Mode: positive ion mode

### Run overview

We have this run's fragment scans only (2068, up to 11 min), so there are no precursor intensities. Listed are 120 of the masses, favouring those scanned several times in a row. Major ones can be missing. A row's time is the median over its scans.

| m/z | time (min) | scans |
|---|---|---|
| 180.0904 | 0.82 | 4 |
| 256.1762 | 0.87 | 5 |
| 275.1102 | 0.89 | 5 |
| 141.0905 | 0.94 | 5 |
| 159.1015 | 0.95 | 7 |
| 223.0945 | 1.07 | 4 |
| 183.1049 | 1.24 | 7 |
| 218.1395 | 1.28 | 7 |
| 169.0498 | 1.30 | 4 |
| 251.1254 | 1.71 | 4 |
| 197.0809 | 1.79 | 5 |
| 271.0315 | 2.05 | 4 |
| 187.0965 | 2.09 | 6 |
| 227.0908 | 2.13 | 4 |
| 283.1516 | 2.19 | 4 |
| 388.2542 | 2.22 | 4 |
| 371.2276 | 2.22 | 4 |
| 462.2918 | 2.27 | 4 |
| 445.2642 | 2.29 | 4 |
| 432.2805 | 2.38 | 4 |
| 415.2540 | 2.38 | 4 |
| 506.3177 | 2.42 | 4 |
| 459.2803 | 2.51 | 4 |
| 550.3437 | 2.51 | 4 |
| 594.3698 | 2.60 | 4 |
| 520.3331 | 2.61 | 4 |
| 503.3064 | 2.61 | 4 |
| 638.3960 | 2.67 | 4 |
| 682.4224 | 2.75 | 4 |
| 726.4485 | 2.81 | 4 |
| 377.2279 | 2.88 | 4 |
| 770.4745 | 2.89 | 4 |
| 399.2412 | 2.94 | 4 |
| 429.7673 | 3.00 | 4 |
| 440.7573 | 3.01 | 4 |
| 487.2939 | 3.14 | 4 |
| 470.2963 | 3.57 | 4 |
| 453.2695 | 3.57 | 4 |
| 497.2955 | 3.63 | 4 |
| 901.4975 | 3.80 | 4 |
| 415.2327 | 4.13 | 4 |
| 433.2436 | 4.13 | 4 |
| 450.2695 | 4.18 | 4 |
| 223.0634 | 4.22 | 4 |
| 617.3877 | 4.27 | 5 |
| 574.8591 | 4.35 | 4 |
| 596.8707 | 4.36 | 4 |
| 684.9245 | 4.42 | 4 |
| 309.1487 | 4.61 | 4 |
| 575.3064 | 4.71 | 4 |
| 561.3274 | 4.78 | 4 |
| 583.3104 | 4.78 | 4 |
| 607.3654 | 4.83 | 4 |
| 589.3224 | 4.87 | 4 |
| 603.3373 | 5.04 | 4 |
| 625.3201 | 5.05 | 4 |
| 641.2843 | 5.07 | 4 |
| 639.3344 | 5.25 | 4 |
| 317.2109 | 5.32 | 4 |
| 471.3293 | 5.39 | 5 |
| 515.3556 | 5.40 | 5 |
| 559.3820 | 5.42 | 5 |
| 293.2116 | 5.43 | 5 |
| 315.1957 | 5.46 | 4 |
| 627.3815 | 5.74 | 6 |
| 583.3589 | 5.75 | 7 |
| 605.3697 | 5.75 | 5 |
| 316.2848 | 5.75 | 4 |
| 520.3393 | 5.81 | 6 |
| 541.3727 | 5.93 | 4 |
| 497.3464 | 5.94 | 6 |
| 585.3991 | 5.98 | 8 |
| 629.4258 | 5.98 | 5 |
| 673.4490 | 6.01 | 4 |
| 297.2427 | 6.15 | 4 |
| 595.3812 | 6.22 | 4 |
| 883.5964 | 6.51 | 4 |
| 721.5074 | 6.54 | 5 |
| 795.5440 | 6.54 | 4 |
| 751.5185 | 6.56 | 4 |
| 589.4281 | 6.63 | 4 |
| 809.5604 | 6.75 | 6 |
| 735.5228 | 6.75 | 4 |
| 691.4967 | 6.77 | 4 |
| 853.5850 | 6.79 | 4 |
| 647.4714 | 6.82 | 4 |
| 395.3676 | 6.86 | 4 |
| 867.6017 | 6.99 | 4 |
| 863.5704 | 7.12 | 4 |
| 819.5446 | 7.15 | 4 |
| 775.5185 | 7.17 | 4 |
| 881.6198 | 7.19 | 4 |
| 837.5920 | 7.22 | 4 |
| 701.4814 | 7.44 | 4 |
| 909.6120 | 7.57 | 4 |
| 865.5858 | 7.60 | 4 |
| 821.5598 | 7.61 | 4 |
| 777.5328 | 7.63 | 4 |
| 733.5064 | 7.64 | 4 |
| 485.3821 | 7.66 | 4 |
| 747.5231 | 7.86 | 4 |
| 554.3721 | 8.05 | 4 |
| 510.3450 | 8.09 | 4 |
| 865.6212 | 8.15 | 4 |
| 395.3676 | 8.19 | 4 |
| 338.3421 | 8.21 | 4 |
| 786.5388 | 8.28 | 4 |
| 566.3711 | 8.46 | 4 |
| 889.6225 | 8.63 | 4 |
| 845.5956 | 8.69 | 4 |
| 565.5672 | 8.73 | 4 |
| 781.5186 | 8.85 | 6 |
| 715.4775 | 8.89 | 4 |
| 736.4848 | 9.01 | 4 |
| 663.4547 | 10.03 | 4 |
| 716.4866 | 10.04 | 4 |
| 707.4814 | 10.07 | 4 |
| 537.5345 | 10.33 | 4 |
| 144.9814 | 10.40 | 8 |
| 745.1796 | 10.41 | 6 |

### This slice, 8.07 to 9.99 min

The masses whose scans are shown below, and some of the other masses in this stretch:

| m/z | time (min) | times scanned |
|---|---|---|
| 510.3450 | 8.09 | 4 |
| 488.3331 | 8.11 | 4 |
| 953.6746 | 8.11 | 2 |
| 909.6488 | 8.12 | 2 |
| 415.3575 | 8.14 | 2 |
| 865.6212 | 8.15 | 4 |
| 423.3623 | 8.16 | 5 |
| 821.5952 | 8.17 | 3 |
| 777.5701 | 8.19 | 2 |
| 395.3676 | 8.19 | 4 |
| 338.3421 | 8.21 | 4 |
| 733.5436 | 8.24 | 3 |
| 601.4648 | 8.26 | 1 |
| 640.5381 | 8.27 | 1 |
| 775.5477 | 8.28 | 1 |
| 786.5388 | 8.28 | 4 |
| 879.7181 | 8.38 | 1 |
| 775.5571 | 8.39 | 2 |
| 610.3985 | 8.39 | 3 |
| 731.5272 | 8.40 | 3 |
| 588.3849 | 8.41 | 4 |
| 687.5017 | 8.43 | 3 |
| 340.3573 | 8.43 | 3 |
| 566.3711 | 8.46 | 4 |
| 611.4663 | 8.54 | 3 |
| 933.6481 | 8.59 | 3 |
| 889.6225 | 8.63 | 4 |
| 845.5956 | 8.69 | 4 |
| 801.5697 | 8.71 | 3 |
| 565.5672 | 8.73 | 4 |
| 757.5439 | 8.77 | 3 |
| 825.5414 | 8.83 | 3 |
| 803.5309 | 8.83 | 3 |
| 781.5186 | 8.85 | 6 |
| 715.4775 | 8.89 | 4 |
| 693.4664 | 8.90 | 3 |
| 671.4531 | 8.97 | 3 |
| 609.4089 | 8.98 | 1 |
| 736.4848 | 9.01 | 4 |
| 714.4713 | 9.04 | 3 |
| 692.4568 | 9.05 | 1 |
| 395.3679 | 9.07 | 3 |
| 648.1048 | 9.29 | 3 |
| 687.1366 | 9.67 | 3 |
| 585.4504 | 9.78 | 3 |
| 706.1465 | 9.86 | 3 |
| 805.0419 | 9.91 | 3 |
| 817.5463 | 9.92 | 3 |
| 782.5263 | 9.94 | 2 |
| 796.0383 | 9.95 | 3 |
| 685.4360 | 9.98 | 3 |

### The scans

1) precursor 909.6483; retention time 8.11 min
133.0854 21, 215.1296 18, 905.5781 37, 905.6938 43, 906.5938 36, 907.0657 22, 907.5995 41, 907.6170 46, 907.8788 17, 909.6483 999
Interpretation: Ion formula probably C46H94NaO15+. This ion alone may not settle the call.

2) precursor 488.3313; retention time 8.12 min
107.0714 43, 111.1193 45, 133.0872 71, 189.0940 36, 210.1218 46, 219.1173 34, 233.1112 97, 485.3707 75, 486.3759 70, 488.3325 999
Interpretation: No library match. No formula scored well.

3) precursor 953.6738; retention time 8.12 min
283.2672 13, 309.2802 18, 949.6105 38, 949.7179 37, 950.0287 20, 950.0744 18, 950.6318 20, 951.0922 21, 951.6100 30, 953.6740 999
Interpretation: Ion formula probably C48H98NaO16+. This ion alone may not settle the call.

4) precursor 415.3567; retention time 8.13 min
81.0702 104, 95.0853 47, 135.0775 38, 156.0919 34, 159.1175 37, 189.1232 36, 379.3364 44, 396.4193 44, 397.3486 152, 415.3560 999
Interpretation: Assigned ions: 379.3364 C28H43+, 95.0853 C7H11+, 81.0702 C6H9+. Composition C28H47O2+; not identified further.

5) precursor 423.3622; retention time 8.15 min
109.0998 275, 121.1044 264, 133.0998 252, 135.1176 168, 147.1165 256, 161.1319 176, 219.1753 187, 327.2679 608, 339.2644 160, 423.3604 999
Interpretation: Fragment formulas: 327.2679 C23H35O+, 161.1319 C12H17+, 147.1165 C11H15+. Composition C30H47O+; not identified further.

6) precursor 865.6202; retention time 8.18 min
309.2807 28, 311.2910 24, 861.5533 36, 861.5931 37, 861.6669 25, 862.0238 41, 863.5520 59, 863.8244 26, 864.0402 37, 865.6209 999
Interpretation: Ion formula probably C44H90NaO14+. This ion alone may not settle the call.

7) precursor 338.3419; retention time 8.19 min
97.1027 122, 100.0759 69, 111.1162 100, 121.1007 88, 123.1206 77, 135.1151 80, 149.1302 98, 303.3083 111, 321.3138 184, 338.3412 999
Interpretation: Fragments: 321.3138 C22H41O+, 111.1162 C8H15+. Likely the lipid FA 22:1 amide (C22H43NO, [M+H]+).

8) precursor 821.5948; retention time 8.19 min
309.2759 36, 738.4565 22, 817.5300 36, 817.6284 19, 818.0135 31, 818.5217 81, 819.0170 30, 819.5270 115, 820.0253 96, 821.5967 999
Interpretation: Ion formula probably C42H86NaO13+. This ion alone may not settle the call.

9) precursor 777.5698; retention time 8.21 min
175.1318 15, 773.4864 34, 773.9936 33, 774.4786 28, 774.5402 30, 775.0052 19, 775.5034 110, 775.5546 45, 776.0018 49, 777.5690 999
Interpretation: Composition C40H82NaO12+; not identified further. This ion alone may not settle the call.

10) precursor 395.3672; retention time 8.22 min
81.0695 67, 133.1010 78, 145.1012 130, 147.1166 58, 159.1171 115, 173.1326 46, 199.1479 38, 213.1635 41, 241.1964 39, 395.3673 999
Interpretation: Assigned ions: 159.1171 C12H15+, 145.1012 C11H13+, 81.0695 C6H9+. Ion formula probably C29H47+. Likely class: Steroids and steroid derivatives.
Structure candidates, most likely first: Ikshusterol, CCC(CCC(C)C1CCC2C3C(O)C=C4CC(O)CCC4(C)C3CCC12C)C(C)C as [M+H-2H2O]+ (19%); Stigmast-4-ene-3,6-diol, CCC(CCC(C)C1CCC2C3CC(O)C4=CC(O)CCC4(C)C3CCC12C)C(C)C as [M+H-2H2O]+ (4%); CCC(CCC(C)C1CCC2C3C=CC4=CC=CCC4(C)C3CCC12C)C(C)C as [M+H]+ (4%); not listed (73%)

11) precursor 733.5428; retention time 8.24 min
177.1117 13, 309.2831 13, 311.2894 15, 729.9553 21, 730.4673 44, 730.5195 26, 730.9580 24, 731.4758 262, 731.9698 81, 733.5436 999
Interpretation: Composition C38H78NaO11+; not identified further. This ion alone may not settle the call.

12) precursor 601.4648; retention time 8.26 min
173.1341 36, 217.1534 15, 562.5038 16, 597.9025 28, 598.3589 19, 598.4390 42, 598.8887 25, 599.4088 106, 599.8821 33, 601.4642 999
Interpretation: Ion formula probably C32H66NaO8+. This ion alone may not settle the call.

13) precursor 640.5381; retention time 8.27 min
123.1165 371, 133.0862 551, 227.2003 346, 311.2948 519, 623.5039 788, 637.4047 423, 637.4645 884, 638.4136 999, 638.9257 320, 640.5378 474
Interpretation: Ion formula probably C34H74NO9+. A better scan would help confirm this.

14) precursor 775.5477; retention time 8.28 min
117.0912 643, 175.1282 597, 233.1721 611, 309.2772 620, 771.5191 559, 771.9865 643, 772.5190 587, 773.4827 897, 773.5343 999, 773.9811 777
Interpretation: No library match. No formula scored well. Small ions: 117.0912 C6H13O2+.

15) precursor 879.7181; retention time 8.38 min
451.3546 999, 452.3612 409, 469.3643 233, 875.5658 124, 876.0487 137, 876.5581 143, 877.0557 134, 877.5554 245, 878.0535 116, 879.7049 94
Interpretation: Ion formula probably C58H96NaO4+. A better scan would help confirm this.

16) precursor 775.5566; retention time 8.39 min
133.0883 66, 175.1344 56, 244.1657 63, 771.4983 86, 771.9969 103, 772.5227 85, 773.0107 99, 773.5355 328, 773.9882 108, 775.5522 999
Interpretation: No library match. No formula scored well.

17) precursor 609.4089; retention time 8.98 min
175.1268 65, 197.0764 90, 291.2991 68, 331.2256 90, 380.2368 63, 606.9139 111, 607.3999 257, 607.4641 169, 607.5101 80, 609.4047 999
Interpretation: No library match. No formula scored well.

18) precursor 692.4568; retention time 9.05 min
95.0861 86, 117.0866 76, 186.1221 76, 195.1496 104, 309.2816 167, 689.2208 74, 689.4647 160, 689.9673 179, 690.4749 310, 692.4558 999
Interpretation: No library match. No formula scored well. Small ions: 95.0861 C7H11+.

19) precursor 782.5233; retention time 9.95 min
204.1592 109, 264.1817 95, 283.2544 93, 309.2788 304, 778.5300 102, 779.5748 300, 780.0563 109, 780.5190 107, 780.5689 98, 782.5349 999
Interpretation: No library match. No formula scored well.

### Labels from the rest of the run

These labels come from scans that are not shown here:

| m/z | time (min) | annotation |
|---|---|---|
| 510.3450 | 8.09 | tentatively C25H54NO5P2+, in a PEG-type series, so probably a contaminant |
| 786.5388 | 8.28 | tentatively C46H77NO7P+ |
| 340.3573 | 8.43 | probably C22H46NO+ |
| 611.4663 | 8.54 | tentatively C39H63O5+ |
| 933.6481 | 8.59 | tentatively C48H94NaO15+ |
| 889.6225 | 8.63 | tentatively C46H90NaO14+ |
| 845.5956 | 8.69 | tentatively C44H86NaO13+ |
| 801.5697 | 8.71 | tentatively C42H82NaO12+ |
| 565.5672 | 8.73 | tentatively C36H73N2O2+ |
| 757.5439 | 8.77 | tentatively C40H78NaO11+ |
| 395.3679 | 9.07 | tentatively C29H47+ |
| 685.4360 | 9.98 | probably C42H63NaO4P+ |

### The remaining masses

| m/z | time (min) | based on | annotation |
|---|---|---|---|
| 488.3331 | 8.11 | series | likely a PEG-type polymer or detergent, in a series 44.026 Da apart in neutral mass |
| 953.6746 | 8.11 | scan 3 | tentatively C48H98NaO16+ |
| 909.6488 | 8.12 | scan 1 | tentatively C46H94NaO15+ |
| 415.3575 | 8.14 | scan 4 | probably C28H47O2+ |
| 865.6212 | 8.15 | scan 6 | tentatively C44H90NaO14+ |
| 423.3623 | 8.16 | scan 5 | probably C30H47O+ |
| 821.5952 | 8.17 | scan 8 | tentatively C42H86NaO13+ |
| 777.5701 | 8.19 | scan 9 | probably C40H82NaO12+ |
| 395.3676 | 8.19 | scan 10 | tentatively C29H47+ |
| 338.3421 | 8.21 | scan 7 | likely FA 22:1 amide, C22H43NO [M+H]+, usually a lab contaminant |
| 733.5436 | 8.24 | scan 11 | probably C38H78NaO11+ |
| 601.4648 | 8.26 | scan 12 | tentatively C32H66NaO8+ |
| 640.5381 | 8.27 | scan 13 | tentatively C34H74NO9+ |
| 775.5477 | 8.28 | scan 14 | unlabelled |
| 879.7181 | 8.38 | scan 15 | tentatively C58H96NaO4+ |
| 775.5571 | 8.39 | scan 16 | unlabelled |
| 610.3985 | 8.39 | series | likely a PEG-type polymer or detergent, in a series 44.026 Da apart in neutral mass |
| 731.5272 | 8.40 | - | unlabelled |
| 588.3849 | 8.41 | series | likely a PEG-type polymer or detergent, in a series 44.026 Da apart in neutral mass |
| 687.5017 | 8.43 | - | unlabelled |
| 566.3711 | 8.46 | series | likely a PEG-type polymer or detergent, in a series 44.026 Da apart in neutral mass |
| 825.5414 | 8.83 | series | likely a PEG-type polymer or detergent, in a series 44.026 Da apart in neutral mass |
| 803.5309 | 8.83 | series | likely a PEG-type polymer or detergent, in a series 44.026 Da apart in neutral mass |
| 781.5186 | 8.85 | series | likely a PEG-type polymer or detergent, in a series 44.026 Da apart in neutral mass |
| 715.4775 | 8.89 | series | likely a PEG-type polymer or detergent, in a series 44.026 Da apart in neutral mass |
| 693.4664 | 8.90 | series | likely a PEG-type polymer or detergent, in a series 44.026 Da apart in neutral mass |
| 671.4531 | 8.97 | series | likely a PEG-type polymer or detergent, in a series 44.026 Da apart in neutral mass |
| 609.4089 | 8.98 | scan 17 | unlabelled |
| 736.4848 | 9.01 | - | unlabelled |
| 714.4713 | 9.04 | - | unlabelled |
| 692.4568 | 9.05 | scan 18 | unlabelled |
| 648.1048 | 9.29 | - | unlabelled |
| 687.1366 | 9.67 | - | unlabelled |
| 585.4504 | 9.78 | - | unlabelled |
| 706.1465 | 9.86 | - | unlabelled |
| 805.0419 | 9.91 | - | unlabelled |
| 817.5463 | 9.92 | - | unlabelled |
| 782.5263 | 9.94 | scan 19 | unlabelled |
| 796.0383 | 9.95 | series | likely a PEG-type polymer or detergent, in a series 44.026 Da apart in neutral mass |